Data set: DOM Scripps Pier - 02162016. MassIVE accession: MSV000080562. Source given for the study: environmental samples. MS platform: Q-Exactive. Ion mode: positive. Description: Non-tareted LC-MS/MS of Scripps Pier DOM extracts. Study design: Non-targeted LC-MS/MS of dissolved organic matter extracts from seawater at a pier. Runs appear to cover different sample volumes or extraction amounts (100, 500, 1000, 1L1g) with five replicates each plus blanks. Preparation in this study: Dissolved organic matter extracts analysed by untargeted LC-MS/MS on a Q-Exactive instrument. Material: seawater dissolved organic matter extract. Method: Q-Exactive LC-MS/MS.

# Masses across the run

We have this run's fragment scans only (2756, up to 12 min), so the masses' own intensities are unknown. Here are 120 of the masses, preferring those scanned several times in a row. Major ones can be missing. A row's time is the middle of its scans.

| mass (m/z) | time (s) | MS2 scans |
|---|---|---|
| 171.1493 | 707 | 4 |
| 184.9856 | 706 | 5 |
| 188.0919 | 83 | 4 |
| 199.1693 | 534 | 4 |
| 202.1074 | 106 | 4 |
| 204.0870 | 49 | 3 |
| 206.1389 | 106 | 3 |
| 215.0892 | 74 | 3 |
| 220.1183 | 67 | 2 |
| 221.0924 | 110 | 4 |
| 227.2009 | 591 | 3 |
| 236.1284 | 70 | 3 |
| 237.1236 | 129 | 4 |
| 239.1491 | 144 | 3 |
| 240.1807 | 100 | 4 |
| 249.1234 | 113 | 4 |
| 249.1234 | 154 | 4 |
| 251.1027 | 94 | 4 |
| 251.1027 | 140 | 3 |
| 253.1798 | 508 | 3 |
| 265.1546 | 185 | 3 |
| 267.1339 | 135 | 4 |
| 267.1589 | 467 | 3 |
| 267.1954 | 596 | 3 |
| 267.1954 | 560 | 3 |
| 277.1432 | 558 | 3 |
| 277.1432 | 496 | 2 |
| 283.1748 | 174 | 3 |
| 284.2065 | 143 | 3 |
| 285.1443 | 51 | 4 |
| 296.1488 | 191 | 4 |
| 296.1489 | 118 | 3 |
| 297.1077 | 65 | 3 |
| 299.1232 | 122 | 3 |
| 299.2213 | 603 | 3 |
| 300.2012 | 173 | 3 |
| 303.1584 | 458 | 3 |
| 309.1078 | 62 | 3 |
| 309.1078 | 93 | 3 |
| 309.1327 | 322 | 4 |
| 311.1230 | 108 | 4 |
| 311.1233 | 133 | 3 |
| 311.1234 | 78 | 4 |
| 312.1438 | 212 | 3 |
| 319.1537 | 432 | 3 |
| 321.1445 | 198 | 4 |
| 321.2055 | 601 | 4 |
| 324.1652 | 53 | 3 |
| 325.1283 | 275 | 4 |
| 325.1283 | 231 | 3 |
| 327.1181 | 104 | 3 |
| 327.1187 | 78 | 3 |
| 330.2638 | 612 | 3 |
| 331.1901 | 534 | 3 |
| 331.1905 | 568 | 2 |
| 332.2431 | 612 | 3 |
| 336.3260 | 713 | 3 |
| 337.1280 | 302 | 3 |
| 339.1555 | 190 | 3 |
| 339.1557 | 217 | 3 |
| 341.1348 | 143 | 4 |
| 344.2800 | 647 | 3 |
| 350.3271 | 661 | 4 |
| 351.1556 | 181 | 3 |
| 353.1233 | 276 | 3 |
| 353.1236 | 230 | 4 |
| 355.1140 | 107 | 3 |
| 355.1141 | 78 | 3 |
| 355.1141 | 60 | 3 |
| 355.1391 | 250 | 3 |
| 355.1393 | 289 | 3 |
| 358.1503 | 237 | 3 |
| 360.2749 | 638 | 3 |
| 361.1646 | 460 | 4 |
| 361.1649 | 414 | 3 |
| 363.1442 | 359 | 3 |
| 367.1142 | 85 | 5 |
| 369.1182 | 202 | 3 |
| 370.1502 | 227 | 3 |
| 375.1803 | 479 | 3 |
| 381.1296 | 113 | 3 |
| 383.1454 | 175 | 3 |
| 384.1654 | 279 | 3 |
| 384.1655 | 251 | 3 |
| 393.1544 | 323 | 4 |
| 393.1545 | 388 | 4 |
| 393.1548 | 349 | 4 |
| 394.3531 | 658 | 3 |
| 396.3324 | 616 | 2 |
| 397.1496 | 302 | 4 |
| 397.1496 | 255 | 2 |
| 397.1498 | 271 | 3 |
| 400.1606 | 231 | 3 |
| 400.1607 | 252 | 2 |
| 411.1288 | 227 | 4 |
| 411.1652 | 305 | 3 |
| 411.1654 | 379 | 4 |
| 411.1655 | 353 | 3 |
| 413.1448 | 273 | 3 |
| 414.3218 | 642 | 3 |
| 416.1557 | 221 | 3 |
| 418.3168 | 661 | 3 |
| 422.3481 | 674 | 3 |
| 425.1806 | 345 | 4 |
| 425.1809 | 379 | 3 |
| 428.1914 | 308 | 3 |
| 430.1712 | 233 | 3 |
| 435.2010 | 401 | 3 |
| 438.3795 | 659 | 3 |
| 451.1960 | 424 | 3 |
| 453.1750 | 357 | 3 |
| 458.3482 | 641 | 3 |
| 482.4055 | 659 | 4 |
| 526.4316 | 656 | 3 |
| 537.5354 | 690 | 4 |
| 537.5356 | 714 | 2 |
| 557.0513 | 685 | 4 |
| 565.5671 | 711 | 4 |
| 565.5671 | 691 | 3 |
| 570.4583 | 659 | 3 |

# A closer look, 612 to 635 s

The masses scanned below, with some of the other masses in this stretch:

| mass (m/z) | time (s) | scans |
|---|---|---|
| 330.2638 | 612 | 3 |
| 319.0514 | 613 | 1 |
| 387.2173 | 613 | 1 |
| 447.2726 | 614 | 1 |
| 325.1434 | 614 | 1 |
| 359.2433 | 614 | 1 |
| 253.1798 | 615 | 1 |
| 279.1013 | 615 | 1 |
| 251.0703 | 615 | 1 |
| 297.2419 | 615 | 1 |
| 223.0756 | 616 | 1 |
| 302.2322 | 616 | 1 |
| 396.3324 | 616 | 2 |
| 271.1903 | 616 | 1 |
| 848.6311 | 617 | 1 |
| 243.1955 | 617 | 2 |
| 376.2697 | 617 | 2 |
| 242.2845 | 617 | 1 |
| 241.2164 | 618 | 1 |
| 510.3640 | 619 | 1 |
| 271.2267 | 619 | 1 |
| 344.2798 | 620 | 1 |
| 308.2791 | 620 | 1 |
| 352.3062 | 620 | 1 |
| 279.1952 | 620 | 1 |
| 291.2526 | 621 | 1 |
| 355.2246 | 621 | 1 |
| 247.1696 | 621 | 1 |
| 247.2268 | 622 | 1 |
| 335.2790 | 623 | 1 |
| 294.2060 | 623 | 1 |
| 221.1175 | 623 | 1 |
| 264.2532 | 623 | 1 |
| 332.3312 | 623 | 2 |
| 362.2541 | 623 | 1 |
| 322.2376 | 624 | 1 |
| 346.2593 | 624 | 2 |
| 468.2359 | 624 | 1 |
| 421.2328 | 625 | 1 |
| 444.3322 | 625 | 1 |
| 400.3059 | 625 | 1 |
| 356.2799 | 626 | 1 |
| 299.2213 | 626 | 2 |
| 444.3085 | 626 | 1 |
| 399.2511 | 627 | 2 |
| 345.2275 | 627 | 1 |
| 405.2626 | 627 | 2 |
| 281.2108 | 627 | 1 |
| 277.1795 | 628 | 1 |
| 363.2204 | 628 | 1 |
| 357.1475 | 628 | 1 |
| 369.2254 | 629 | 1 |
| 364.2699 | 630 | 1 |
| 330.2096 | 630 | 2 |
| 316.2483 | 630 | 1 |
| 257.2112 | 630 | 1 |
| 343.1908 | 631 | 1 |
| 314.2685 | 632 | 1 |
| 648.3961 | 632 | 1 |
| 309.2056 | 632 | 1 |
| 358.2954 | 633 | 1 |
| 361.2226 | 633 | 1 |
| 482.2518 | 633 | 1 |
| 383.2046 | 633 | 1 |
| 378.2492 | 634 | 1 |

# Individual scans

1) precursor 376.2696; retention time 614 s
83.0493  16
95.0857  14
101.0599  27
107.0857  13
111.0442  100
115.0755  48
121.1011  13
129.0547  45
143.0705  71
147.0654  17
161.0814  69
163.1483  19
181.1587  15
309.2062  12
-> Likely formula C19H34O6 ([M+NH4]+, ion C19H38NO6+). Class: Fatty Acyls.
Assigned peaks:
  m/z 309.2062 C18H29O4+
  m/z 181.1587 C12H21O+
  m/z 163.1483 C12H19+
  m/z 161.0814 C7H13O4+
  m/z 147.0654 C6H11O4+
  m/z 143.0705 C7H11O3+
  m/z 129.0547 C6H9O3+
  m/z 121.1011 C9H13+
  m/z 115.0755 C6H11O2+
  m/z 111.0442 C6H7O2+
  m/z 107.0857 C8H11+
  m/z 101.0599 C5H9O2+
  m/z 95.0857 C7H11+
  m/z 83.0493 C5H7O+

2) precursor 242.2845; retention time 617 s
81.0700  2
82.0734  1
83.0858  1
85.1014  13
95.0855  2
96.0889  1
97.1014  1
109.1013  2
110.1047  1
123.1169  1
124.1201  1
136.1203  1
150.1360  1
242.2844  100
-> Ion formula C16H36N+; adduct and structure open. Class: Organonitrogen compounds.
Assigned peaks:
  m/z 242.2844 C16H36N+ (precursor)
  m/z 97.1014 C7H13+
  m/z 85.1014 C6H13+
  m/z 83.0858 C6H11+

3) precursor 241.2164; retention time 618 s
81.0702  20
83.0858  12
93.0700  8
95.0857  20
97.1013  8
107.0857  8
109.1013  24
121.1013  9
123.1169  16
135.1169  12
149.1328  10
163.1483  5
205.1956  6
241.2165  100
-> Ion formula C15H29O2+; adduct and structure open.
Assigned peaks:
  m/z 241.2165 C15H29O2+ (precursor)
  m/z 205.1956 C15H25+ (loss of 2 H2O)
  m/z 163.1483 C12H19+
  m/z 123.1169 C9H15+
  m/z 121.1013 C9H13+
  m/z 109.1013 C8H13+
  m/z 107.0857 C8H11+
  m/z 97.1013 C7H13+
  m/z 95.0857 C7H11+
  m/z 93.0700 C7H9+
  m/z 83.0858 C6H11+
  m/z 81.0702 C6H9+

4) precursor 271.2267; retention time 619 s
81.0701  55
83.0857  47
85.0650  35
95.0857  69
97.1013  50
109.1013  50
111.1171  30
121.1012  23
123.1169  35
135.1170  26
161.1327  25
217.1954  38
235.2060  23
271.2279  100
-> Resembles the [M+H]+ spectrum of 12-Hydroxy lauric acid (O=C(O)CCCCCCCCCCCO, m/z 217.1798); the precursor differs by +C4H6. Ion C16H31O3+, neutral C16H30O3. The link is tentative.
Assigned peaks:
  m/z 271.2279 C16H31O3+ (precursor)
  m/z 235.2060 C16H27O+ (loss of 2 H2O)
  m/z 217.1954 C16H25+ (loss of 3 H2O)
  m/z 135.1170 C10H15+
  m/z 123.1169 C9H15+
  m/z 121.1012 C9H13+
  m/z 111.1171 C8H15+
  m/z 109.1013 C8H13+
  m/z 97.1013 C7H13+
  m/z 95.0857 C7H11+
  m/z 85.0650 C5H9O+
  m/z 83.0857 C6H11+
  m/z 81.0701 C6H9+

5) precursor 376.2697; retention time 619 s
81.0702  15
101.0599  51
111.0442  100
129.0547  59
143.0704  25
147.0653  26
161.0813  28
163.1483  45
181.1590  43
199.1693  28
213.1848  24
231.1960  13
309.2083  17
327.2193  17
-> Likely formula C19H34O6 ([M+NH4]+, ion C19H38NO6+). Class: Fatty Acyls.
Assigned peaks:
  m/z 231.1960 C13H27O3+
  m/z 213.1848 C13H25O2+
  m/z 199.1693 C12H23O2+
  m/z 181.1590 C12H21O+
  m/z 163.1483 C12H19+
  m/z 161.0813 C7H13O4+
  m/z 147.0653 C6H11O4+
  m/z 143.0704 C7H11O3+
  m/z 129.0547 C6H9O3+
  m/z 111.0442 C6H7O2+
  m/z 101.0599 C5H9O2+
  m/z 81.0702 C6H9+

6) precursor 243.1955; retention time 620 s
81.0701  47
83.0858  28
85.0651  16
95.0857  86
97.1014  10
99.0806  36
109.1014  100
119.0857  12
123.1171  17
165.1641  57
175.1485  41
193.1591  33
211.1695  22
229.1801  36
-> Likely formula C14H26O3 ([M+H]+, ion C14H27O3+).
Structure candidates for C14H26O3 [M+H]+, most likely first:
  methyl 8-oxotridecanoate, CCCCCC(=O)CCCCCCC(=O)OC, p=0.09
  methyl 12-oxotridecanoate, COC(=O)CCCCCCCCCCC(C)=O, p=0.04
  methyl 9-oxotridecanoate, CCCCC(=O)CCCCCCCC(=O)OC, p=0.04
  other, p=0.83
Assigned peaks:
  m/z 229.1801 C13H25O3+ (loss of CH2)
  m/z 211.1695 C13H23O2+ (loss of CH4O)
  m/z 193.1591 C13H21O+
  m/z 175.1485 C13H19+
  m/z 165.1641 C12H21+ (loss of C2H6O3)
  m/z 123.1171 C9H15+
  m/z 119.0857 C9H11+
  m/z 109.1014 C8H13+
  m/z 99.0806 C6H11O+
  m/z 97.1014 C7H13+
  m/z 95.0857 C7H11+
  m/z 85.0651 C5H9O+
  m/z 83.0858 C6H11+
  m/z 81.0701 C6H9+

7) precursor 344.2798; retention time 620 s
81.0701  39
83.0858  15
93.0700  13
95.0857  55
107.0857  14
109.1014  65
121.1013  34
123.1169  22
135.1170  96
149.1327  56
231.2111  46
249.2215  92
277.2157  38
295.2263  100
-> Likely formula C19H34O4 ([M+NH4]+, ion C19H38NO4+).
Assigned peaks:
  m/z 295.2263 C18H31O3+
  m/z 277.2157 C18H29O2+
  m/z 249.2215 C17H29O+
  m/z 231.2111 C17H27+
  m/z 149.1327 C11H17+
  m/z 135.1170 C10H15+
  m/z 123.1169 C9H15+
  m/z 121.1013 C9H13+
  m/z 109.1014 C8H13+
  m/z 107.0857 C8H11+
  m/z 95.0857 C7H11+
  m/z 93.0700 C7H9+
  m/z 83.0858 C6H11+
  m/z 81.0701 C6H9+

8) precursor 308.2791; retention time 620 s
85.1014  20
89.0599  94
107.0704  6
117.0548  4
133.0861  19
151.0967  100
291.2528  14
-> [M+NH4]+ of C16H34O4; a weak lead is 2-[2-(2-decoxyethoxy)ethoxy]ethanol, CCCCCCCCCCOCCOCCOCCO or something close to it. Class: Organooxygen compounds.
Assigned peaks:
  m/z 291.2528 C16H35O4+ (loss of NH3)
  m/z 151.0967 C6H15O4+
  m/z 107.0704 C4H11O3+
  m/z 85.1014 C6H13+

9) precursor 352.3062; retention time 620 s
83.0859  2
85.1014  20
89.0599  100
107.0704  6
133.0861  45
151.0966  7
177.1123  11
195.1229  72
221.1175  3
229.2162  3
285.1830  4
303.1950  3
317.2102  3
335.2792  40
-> Likely formula C18H38O5 ([M+NH4]+, ion C18H42NO5+). Class: Organooxygen compounds.
Structure candidates for C18H38O5 [M+NH4]+, most likely first:
  2-[2-[2-(2-decoxyethoxy)ethoxy]ethoxy]ethanol, CCCCCCCCCCOCCOCCOCCOCCO, p=0.37
  2-[2-[2-[2-(8-methylnonoxy)ethoxy]ethoxy]ethoxy]ethanol, CC(C)CCCCCCCOCCOCCOCCOCCO, p=0.05
  other, p=0.58
Assigned peaks:
  m/z 335.2792 C18H39O5+ (loss of NH3)
  m/z 195.1229 C8H19O5+
  m/z 151.0966 C6H15O4+
  m/z 107.0704 C4H11O3+
  m/z 85.1014 C6H13+

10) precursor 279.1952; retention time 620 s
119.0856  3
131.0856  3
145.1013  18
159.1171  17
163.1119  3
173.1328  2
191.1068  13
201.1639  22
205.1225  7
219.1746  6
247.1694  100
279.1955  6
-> Ion formula C17H27O3+; adduct and structure open.
Assigned peaks:
  m/z 279.1955 C17H27O3+ (precursor)
  m/z 247.1694 C16H23O2+ (loss of CH4O)
  m/z 219.1746 C15H23O+ (loss of C2H4O2)
  m/z 205.1225 C13H17O2+ (loss of C4H10O)
  m/z 201.1639 C15H21+ (loss of C2H6O3)
  m/z 191.1068 C12H15O2+ (loss of C5H12O)
  m/z 159.1171 C12H15+
  m/z 145.1013 C11H13+

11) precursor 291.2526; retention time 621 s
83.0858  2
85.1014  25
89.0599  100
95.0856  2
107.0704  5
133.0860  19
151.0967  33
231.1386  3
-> Elutes with scan 8, and the two masses fit one molecule, C16H34O4, as [M+NH4]+ there and [M+H]+ here. So this ion is probably C16H35O4+.
Assigned peaks:
  m/z 151.0967 C6H15O4+
  m/z 107.0704 C4H11O3+
  m/z 85.1014 C6H13+

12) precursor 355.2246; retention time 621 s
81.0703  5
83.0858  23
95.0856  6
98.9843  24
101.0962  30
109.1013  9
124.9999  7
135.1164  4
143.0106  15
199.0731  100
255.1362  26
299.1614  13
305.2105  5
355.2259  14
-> Likely formula C16H35O6P ([M+H]+, ion C16H36O6P+). Class: Organic phosphoric acids and derivatives.
Structure candidates for C16H35O6P [M+H]+, most likely first:
  CCCCOCCOP(=O)(OCCCC)OCCOCCCC (in silico), p=0.22
  other, p=0.78
Assigned peaks:
  m/z 355.2259 C16H36O6P+ (precursor)
  m/z 299.1614 C12H28O6P+ (loss of C4H8)
  m/z 255.1362 C10H24O5P+
  m/z 199.0731 C6H16O5P+
  m/z 143.0106 C2H8O5P+
  m/z 135.1164 C10H15+
  m/z 124.9999 C2H6O4P+
  m/z 109.1013 C8H13+
  m/z 101.0962 C6H13O+
  m/z 98.9843 H4O4P+
  m/z 95.0856 C7H11+
  m/z 83.0858 C6H11+
  m/z 81.0703 C6H9+

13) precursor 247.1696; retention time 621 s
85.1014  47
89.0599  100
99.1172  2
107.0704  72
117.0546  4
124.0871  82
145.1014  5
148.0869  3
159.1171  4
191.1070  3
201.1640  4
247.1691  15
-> Ion formula C16H23O2+; adduct and structure open.

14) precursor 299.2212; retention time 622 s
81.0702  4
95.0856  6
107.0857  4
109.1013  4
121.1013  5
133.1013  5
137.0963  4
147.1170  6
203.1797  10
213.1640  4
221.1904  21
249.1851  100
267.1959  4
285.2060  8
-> A weak lead: FA 16:2;O2 methyl ester, C17H30O4, [M+H]+.
Assigned peaks:
  m/z 285.2060 C16H29O4+ (loss of CH2)
  m/z 267.1959 C16H27O3+ (loss of CH4O)
  m/z 249.1851 C16H25O2+
  m/z 221.1904 C15H25O+ (loss of C2H6O3)
  m/z 203.1797 C15H23+
  m/z 147.1170 C11H15+
  m/z 137.0963 C9H13O+
  m/z 133.1013 C10H13+
  m/z 121.1013 C9H13+
  m/z 109.1013 C8H13+
  m/z 107.0857 C8H11+
  m/z 95.0856 C7H11+

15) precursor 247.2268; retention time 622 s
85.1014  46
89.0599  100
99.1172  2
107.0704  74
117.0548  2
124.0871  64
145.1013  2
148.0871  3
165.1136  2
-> [M+H]+ of C14H30O3; a weak lead is 2-(2-decoxyethoxy)ethanol, CCCCCCCCCCOCCOCCO or something close to it. Class: Organooxygen compounds.
Assigned peaks:
  m/z 107.0704 C4H11O3+
  m/z 85.1014 C6H13+

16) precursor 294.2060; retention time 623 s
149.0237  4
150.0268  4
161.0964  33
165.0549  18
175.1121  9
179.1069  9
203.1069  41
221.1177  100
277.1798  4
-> Ion formula C17H28NO3+; adduct and structure open. Class: Benzene and substituted derivatives.
Assigned peaks:
  m/z 221.1177 C13H17O3+ (loss of C4H11N)
  m/z 179.1069 C11H15O2+
  m/z 175.1121 C12H15O+
  m/z 165.0549 C9H9O3+
  m/z 161.0964 C11H13O+

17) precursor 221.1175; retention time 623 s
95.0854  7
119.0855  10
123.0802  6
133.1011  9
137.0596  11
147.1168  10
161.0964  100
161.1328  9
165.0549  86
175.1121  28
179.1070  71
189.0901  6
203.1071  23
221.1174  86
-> Ion formula C13H17O3+; adduct and structure open.
Assigned peaks:
  m/z 221.1174 C13H17O3+ (precursor)
  m/z 203.1071 C13H15O2+ (loss of H2O)
  m/z 179.1070 C11H15O2+ (loss of C2H2O)
  m/z 175.1121 C12H15O+ (loss of CH2O2)
  m/z 165.0549 C9H9O3+ (loss of C4H8)
  m/z 161.0964 C11H13O+ (loss of C2H4O2)
  m/z 147.1168 C11H15+ (loss of C2H2O3)
  m/z 137.0596 C8H9O2+ (loss of C5H8O)
  m/z 133.1011 C10H13+ (loss of C3H4O3)
  m/z 123.0802 C8H11O+ (loss of C5H6O2)
  m/z 119.0855 C9H11+
  m/z 95.0854 C7H11+

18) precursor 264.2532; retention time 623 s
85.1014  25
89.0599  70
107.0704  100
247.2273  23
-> Comes out with scan 15, and together they fit one molecule, C14H30O3, as [M+H]+ there and [M+NH4]+ here. The ion is then C14H34NO3+.
Structure candidates for C14H30O3 [M+NH4]+, most likely first:
  2-(2-decoxyethoxy)ethanol, CCCCCCCCCCOCCOCCO, p=0.30
  2-[2-(8-methylnonoxy)ethoxy]ethanol, CC(C)CCCCCCCOCCOCCO, p=0.07
  other, p=0.63
Assigned peaks:
  m/z 247.2273 C14H31O3+ (loss of NH3)
  m/z 107.0704 C4H11O3+
  m/z 85.1014 C6H13+

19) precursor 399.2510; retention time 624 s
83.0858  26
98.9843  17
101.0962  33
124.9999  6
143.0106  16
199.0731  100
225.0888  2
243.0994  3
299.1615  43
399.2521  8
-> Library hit: Tri(butoxyethyl)phosphate; C18H39O7P; [M+H]+; CCCCOCCOP(=O)(OCCOCCCC)OCCOCCCC. Belongs to Organic acids and derivatives / Organic phosphoric acids and derivatives.
Assigned peaks:
  m/z 399.2521 C18H40O7P+ (precursor)
  m/z 299.1615 C12H28O6P+ (piece *OP(=O)(OCCOCCCC)OCCOCCCC)
  m/z 243.0994 C8H20O6P+
  m/z 225.0888 C8H18O5P+
  m/z 199.0731 C6H16O5P+
  m/z 143.0106 C2H8O5P+
  m/z 124.9999 C2H6O4P+
  m/z 101.0962 C6H13O+ (piece *CCOCCCC)
  m/z 98.9843 H4O4P+
  m/z 83.0858 C6H11+

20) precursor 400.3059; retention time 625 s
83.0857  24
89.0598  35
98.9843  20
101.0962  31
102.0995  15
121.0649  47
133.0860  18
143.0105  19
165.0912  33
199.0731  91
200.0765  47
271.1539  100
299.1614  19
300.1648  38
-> Likely formula C22H38O5 ([M+NH4]+, ion C22H42NO5+). Class: Benzene and substituted derivatives.
Structure candidates for C22H38O5 [M+NH4]+, most likely first:
  Triton X-45(n=4), CC(C)(C)CC(C)(C)c1ccc(OCCOCCOCCOCCO)cc1, p=0.44
  other, p=0.56
Assigned peaks:
  m/z 271.1539 C14H23O5+
  m/z 165.0912 C10H13O2+
  m/z 121.0649 C8H9O+
  m/z 101.0962 C6H13O+
  m/z 83.0857 C6H11+

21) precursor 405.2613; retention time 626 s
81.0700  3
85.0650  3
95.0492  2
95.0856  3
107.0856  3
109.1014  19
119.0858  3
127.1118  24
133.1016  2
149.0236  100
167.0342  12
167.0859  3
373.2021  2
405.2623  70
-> Appears at about the same time as scan 20, and together they fit one molecule, C22H38O5, as [M+NH4]+ there and [M+Na]+ here. Without that clue: Likely formula C24H36O5 ([M+H]+, ion C24H37O5+). Class: Benzene and substituted derivatives.
Structure candidates for C24H36O5 [M+H]+, most likely first:
  2-O-octanoyl 1-O-octyl benzene-1,2-dicarboxylate, CCCCCCCCOC(=O)c1ccccc1C(=O)OC(=O)CCCCCCC, p=0.07
  CCCCC(CC)COC(=O)c1ccccc1C(=O)OCC(CC)CCC(C)=O (in silico), p=0.05
  CCCCCCCCOC(=O)c1ccccc1C(=O)OCCCCCCCC=O (in silico), p=0.03
  other, p=0.85
Assigned peaks:
  m/z 405.2623 C24H37O5+ (precursor)
  m/z 167.0342 C8H7O4+
  m/z 149.0236 C8H5O3+
  m/z 127.1118 C8H15O+
  m/z 109.1014 C8H13+

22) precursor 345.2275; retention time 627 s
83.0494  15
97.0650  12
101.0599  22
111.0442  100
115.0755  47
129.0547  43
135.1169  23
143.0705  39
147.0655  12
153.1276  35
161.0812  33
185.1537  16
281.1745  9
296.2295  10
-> Likely formula C18H32O6 ([M+H]+, ion C18H33O6+). Class: Fatty Acyls.
Assigned peaks:
  m/z 281.1745 C16H25O4+
  m/z 185.1537 C11H21O2+
  m/z 161.0812 C7H13O4+
  m/z 153.1276 C10H17O+
  m/z 147.0655 C6H11O4+
  m/z 143.0705 C7H11O3+
  m/z 135.1169 C10H15+
  m/z 129.0547 C6H9O3+
  m/z 115.0755 C6H11O2+
  m/z 111.0442 C6H7O2+
  m/z 101.0599 C5H9O2+
  m/z 97.0650 C6H9O+
  m/z 83.0494 C5H7O+

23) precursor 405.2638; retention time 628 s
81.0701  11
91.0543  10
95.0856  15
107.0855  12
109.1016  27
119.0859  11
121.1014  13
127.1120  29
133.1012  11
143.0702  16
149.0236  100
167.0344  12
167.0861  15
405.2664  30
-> Comes out with scan 20, and together they fit one molecule, C22H38O5, as [M+NH4]+ there and [M+Na]+ here. Going by this scan only: Likely formula C24H36O5 ([M+H]+, ion C24H37O5+).
Assigned peaks:
  m/z 405.2664 C24H37O5+ (precursor)
  m/z 167.0861 C13H11+
  m/z 167.0344 C8H7O4+
  m/z 149.0236 C8H5O3+
  m/z 143.0702 C7H11O3+
  m/z 133.1012 C10H13+
  m/z 127.1120 C8H15O+
  m/z 121.1014 C9H13+
  m/z 119.0859 C9H11+
  m/z 109.1016 C8H13+
  m/z 107.0855 C8H11+
  m/z 95.0856 C7H11+
  m/z 91.0543 C7H7+
  m/z 81.0701 C6H9+

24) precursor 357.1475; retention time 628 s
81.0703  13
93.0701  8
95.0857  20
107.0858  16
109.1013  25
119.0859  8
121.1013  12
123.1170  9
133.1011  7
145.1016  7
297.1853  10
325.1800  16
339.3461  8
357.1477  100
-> Small ions: 145.1016 C11H13+, 133.1011 C10H13+, 123.1170 C9H15+, 121.1013 C9H13+, 119.0859 C9H11+, 109.1013 C8H13+, 107.0858 C8H11+, 95.0857 C7H11+, 93.0701 C7H9+, 81.0703 C6H9+.

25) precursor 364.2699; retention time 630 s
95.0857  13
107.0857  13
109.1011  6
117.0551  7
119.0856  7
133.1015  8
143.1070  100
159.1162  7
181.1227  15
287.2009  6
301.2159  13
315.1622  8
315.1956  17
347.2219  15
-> Likely formula C18H34O6 ([M+NH4]+, ion C18H38NO6+).
Assigned peaks:
  m/z 181.1227 C11H17O2+
  m/z 159.1162 C12H15+
  m/z 143.1070 C8H15O2+
  m/z 133.1015 C10H13+
  m/z 119.0856 C9H11+
  m/z 117.0551 C5H9O3+
  m/z 109.1011 C8H13+
  m/z 107.0857 C8H11+
  m/z 95.0857 C7H11+

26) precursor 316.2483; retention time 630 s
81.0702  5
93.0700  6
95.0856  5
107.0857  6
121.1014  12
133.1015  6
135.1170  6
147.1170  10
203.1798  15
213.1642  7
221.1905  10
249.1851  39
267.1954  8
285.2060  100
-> Elutes with scan 14, and the two masses fit one molecule, C17H30O4, as [M+H]+ there and [M+NH4]+ here. So this ion is probably C17H34NO4+.
Assigned peaks:
  m/z 285.2060 C16H29O4+ (loss of CH5N)
  m/z 267.1954 C16H27O3+
  m/z 249.1851 C16H25O2+
  m/z 221.1905 C15H25O+
  m/z 213.1642 C16H21+
  m/z 203.1798 C15H23+
  m/z 147.1170 C11H15+
  m/z 135.1170 C10H15+
  m/z 133.1015 C10H13+
  m/z 121.1014 C9H13+
  m/z 107.0857 C8H11+
  m/z 95.0856 C7H11+
  m/z 93.0700 C7H9+
  m/z 81.0702 C6H9+

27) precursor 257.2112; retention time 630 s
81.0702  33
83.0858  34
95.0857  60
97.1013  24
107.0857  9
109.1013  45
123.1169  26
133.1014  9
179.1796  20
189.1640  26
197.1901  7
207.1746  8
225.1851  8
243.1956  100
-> Likely formula C15H28O3 ([M+H]+, ion C15H29O3+).
Structure candidates for C15H28O3 [M+H]+, most likely first:
  methyl 12-oxotetradecanoate, CCC(=O)CCCCCCCCCCC(=O)OC, p=0.15
  other, p=0.85
Assigned peaks:
  m/z 243.1956 C14H27O3+ (loss of CH2)
  m/z 225.1851 C14H25O2+ (loss of CH4O)
  m/z 207.1746 C14H23O+
  m/z 197.1901 C13H25O+ (loss of C2H4O2)
  m/z 189.1640 C14H21+
  m/z 179.1796 C13H23+ (loss of C2H6O3)
  m/z 133.1014 C10H13+
  m/z 123.1169 C9H15+
  m/z 109.1013 C8H13+
  m/z 107.0857 C8H11+
  m/z 97.1013 C7H13+
  m/z 95.0857 C7H11+
  m/z 83.0858 C6H11+
  m/z 81.0702 C6H9+

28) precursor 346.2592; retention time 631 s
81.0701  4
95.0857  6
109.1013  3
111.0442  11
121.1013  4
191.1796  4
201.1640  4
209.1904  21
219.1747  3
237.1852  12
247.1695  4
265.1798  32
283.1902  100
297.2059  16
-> Likely formula C18H32O5 ([M+NH4]+, ion C18H36NO5+).
Assigned peaks:
  m/z 297.2059 C17H29O4+
  m/z 283.1902 C16H27O4+
  m/z 265.1798 C16H25O3+
  m/z 247.1695 C16H23O2+
  m/z 237.1852 C15H25O2+
  m/z 209.1904 C14H25O+
  m/z 121.1013 C9H13+
  m/z 111.0442 C6H7O2+
  m/z 95.0857 C7H11+

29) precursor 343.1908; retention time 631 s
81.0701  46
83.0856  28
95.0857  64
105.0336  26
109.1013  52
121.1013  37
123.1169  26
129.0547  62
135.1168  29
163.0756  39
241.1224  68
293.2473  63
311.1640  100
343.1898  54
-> Ion formula C21H27O4+; adduct and structure open.
Assigned peaks:
  m/z 343.1898 C21H27O4+ (precursor)
  m/z 311.1640 C20H23O3+ (loss of CH4O)
  m/z 241.1224 C16H17O2+
  m/z 163.0756 C10H11O2+
  m/z 135.1168 C10H15+
  m/z 129.0547 C6H9O3+
  m/z 123.1169 C9H15+
  m/z 121.1013 C9H13+
  m/z 109.1013 C8H13+
  m/z 105.0336 C7H5O+
  m/z 95.0857 C7H11+
  m/z 83.0856 C6H11+
  m/z 81.0701 C6H9+

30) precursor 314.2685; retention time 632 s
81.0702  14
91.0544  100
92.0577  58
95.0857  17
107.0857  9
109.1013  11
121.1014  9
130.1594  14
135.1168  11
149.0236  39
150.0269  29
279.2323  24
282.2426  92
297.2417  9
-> Likely formula C18H35NO3 ([M+H]+, ion C18H36NO3+).
Assigned peaks:
  m/z 297.2417 C18H33O3+ (loss of NH3)
  m/z 282.2426 C17H32NO2+ (loss of CH4O)
  m/z 279.2323 C18H31O2+ (loss of H2O + NH3)
  m/z 135.1168 C10H15+
  m/z 130.1594 C8H20N+
  m/z 121.1014 C9H13+
  m/z 109.1013 C8H13+
  m/z 107.0857 C8H11+
  m/z 95.0857 C7H11+
  m/z 91.0544 C7H7+
  m/z 81.0702 C6H9+

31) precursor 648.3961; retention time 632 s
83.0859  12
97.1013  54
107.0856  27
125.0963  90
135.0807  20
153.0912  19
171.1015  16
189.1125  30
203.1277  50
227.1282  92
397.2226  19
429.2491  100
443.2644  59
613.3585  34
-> Likely formula C32H54O12 ([M+NH4]+, ion C32H58NO12+).
Assigned peaks:
  m/z 613.3585 C32H53O11+ (loss of H2O + NH3)
  m/z 443.2644 C23H39O8+
  m/z 429.2491 C22H37O8+
  m/z 397.2226 C21H33O7+
  m/z 227.1282 C12H19O4+
  m/z 203.1277 C10H19O4+
  m/z 189.1125 C9H17O4+
  m/z 171.1015 C9H15O3+
  m/z 153.0912 C9H13O2+
  m/z 135.0807 C9H11O+
  m/z 125.0963 C8H13O+
  m/z 107.0856 C8H11+
  m/z 97.1013 C7H13+
  m/z 83.0859 C6H11+

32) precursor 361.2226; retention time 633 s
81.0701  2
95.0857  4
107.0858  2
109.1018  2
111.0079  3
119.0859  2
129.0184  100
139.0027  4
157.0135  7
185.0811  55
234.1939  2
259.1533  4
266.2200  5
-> Tributyl citrate, CCCCOC(=O)CC(O)(CC(=O)OCCCC)C(=O)OCCCC or a close isomer (C18H32O7, [M+H]+). Class: Carboxylic acids and derivatives.
Structure candidates for C18H32O7 [M+H]+, most likely first:
  Tributyl citrate, CCCCOC(=O)CC(O)(CC(=O)OCCCC)C(=O)OCCCC, p=0.29
  tris(2-methylpropyl) 2-hydroxypropane-1,2,3-tricarboxylate, CC(C)COC(=O)CC(O)(CC(=O)OCC(C)C)C(=O)OCC(C)C, p=0.04
  other, p=0.67
Assigned peaks:
  m/z 259.1533 C13H23O5+
  m/z 185.0811 C9H13O4+
  m/z 157.0135 C6H5O5+
  m/z 129.0184 C5H5O4+

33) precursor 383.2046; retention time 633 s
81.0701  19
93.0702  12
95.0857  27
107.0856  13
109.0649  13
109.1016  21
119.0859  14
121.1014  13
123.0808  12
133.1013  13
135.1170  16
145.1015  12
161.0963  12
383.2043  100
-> Appears at about the same time as scan 32, and the two masses fit one molecule, C18H32O7, as [M+H]+ there and [M+Na]+ here. Tributyl citrate, CCCCOC(=O)CC(O)(CC(=O)OCCCC)C(=O)OCCCC or a close isomer (C18H32O7, [M+Na]+). Class: Carboxylic acids and derivatives. Another ion of the same compound would help confirm this.
Assigned peaks:
  m/z 383.2043 C18H32NaO7+ (precursor)
  m/z 161.0963 C11H13O+
  m/z 145.1015 C11H13+
  m/z 135.1170 C10H15+
  m/z 133.1013 C10H13+
  m/z 123.0808 C8H11O+
  m/z 121.1014 C9H13+
  m/z 119.0859 C9H11+
  m/z 109.1016 C8H13+
  m/z 109.0649 C7H9O+
  m/z 107.0856 C8H11+
  m/z 95.0857 C7H11+
  m/z 93.0702 C7H9+
  m/z 81.0701 C6H9+

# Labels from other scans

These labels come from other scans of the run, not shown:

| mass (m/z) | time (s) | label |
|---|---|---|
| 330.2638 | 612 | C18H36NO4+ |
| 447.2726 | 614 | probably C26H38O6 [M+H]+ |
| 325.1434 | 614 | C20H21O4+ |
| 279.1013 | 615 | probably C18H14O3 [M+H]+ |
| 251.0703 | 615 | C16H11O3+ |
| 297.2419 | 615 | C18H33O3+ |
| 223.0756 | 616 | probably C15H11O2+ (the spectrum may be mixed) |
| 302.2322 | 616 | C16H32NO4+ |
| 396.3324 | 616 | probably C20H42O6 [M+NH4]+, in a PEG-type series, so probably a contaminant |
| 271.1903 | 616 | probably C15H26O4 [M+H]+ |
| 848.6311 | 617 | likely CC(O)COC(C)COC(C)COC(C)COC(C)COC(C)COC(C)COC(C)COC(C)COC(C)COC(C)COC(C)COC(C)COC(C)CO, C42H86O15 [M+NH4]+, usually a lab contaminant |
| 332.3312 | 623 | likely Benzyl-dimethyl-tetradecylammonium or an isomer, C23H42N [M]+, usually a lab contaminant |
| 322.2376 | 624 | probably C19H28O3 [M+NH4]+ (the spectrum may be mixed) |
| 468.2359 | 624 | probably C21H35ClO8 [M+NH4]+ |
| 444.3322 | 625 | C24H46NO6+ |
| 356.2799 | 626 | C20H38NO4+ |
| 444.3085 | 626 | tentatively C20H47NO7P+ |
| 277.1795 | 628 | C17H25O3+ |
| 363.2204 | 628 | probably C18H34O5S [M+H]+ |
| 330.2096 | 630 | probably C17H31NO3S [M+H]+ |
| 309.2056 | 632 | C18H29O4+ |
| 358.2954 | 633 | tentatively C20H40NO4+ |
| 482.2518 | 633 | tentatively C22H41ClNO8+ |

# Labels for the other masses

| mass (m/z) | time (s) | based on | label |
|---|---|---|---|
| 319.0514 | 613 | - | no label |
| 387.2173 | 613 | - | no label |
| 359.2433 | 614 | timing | probably [M+H]+ of the molecule that gives 376.2697 (C19H34O6) |
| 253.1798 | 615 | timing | probably [M+H-H2O]+ of the molecule that gives 271.1903 (C15H26O4) |
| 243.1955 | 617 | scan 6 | probably C14H26O3 [M+H]+ |
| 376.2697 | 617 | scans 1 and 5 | probably C19H34O6 [M+NH4]+ |
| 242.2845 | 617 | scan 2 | C16H36N+ |
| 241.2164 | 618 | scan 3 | C15H29O2+ |
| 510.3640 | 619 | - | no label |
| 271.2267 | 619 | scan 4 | probably C16H30O3 [M+H]+ |
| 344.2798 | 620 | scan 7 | probably C19H34O4 [M+NH4]+ |
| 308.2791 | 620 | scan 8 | tentatively 2-[2-(2-decoxyethoxy)ethoxy]ethanol or an isomer, C16H34O4 [M+NH4]+, usually a lab contaminant |
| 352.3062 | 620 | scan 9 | probably C18H38O5 [M+NH4]+, in a PEG-type series, so probably a contaminant |
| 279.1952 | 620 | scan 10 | C17H27O3+ |
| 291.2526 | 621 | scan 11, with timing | probably [M+H]+ of the molecule that gives 308.2791 (tentatively 2-[2-(2-decoxyethoxy)ethoxy]ethanol or an isomer), usually a lab contaminant |
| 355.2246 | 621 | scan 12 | probably C16H35O6P [M+H]+ |
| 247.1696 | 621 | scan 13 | probably C16H23O2+ |
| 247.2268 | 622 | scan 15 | tentatively 2-(2-decoxyethoxy)ethanol or an isomer, C14H30O3 [M+H]+, usually a lab contaminant |
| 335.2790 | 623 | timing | probably [M+H]+ of the molecule that gives 352.3062 (C18H38O5), in a PEG-type series, so probably a contaminant |
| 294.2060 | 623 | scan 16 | C17H28NO3+ |
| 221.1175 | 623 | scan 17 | C13H17O3+ |
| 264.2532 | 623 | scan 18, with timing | probably [M+NH4]+ of the molecule that gives 247.2268 (tentatively 2-(2-decoxyethoxy)ethanol or an isomer), usually a lab contaminant |
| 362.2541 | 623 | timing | probably [M+NH4]+ of the molecule that gives 345.2275 (C18H32O6) |
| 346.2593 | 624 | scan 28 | probably C18H32O5 [M+NH4]+ |
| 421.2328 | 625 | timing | probably [M+Na]+ of the molecule that gives 399.2511 (putatively Tri(butoxyethyl)phosphate), usually a lab contaminant |
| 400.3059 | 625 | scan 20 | probably C22H38O5 [M+NH4]+ |
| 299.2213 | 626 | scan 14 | tentatively FA 16:2;O2 methyl ester, C17H30O4 [M+H]+ |
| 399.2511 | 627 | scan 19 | putatively Tri(butoxyethyl)phosphate, C18H39O7P [M+H]+, usually a lab contaminant |
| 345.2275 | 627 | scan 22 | probably C18H32O6 [M+H]+ |
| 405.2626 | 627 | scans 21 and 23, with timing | probably C24H36O5 [M+H]+, though it may just be [M+Na]+ of the molecule that gives 400.3059 (C22H38O5) |
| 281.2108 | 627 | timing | probably [M+H-H2O]+ of the molecule that gives 299.2213 (tentatively FA 16:2;O2 methyl ester) |
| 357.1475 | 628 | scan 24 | no label |
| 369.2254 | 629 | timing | probably [M+Na]+ of the molecule that gives 364.2699 (C18H34O6) |
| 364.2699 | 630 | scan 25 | probably C18H34O6 [M+NH4]+ |
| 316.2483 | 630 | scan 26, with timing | probably [M+NH4]+ of the molecule that gives 299.2213 (tentatively FA 16:2;O2 methyl ester) |
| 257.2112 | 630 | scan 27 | probably C15H28O3 [M+H]+ |
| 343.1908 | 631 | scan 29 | C21H27O4+ |
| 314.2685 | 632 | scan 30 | probably C18H35NO3 [M+H]+ |
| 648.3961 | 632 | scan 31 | probably C32H54O12 [M+NH4]+ |
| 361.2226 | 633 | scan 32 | Tributyl citrate or an isomer, C18H32O7 [M+H]+, usually a lab contaminant |
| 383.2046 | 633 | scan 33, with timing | probably [M+Na]+ of the molecule that gives 361.2226 (Tributyl citrate or an isomer), usually a lab contaminant |
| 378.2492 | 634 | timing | probably [M+NH4]+ of the molecule that gives 361.2226 (Tributyl citrate or an isomer), usually a lab contaminant |

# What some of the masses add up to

- At 616 s, 2 masses probably come from one molecule, C15H26O4: 271.1903 [M+H]+ and 253.1798 [M+H-H2O]+.
- At 617 s, 2 masses probably come from one molecule, C19H34O6: 376.2697 [M+NH4]+ and 359.2433 [M+H]+.
- At 620 s, 2 masses probably come from one molecule, tentatively 2-[2-(2-decoxyethoxy)ethoxy]ethanol or an isomer (C16H34O4), usually a lab contaminant: 308.2791 [M+NH4]+ and 291.2526 [M+H]+.
- At 620 s, 2 masses probably come from one molecule, C18H38O5, in a PEG-type series, so probably a contaminant: 352.3062 [M+NH4]+ and 335.2790 [M+H]+.
- At 622 s, 2 masses probably come from one molecule, tentatively 2-(2-decoxyethoxy)ethanol or an isomer (C14H30O3), usually a lab contaminant: 247.2268 [M+H]+ and 264.2532 [M+NH4]+.
- At 626 s, 3 masses probably come from one molecule, tentatively FA 16:2;O2 methyl ester (C17H30O4): 299.2213 [M+H]+, 316.2483 [M+NH4]+ and 281.2108 [M+H-H2O]+.
- At 627 s, 2 masses probably come from one molecule, putatively Tri(butoxyethyl)phosphate (C18H39O7P), usually a lab contaminant: 399.2511 [M+H]+ and 421.2328 [M+Na]+.
- At 627 s, 2 masses probably come from one molecule, C18H32O6: 345.2275 [M+H]+ and 362.2541 [M+NH4]+.
- At 630 s, 2 masses probably come from one molecule, C18H34O6: 364.2699 [M+NH4]+ and 369.2254 [M+Na]+.
- At 633 s, 3 masses probably come from one molecule, Tributyl citrate or an isomer (C18H32O7), usually a lab contaminant: 361.2226 [M+H]+, 383.2046 [M+Na]+ and 378.2492 [M+NH4]+.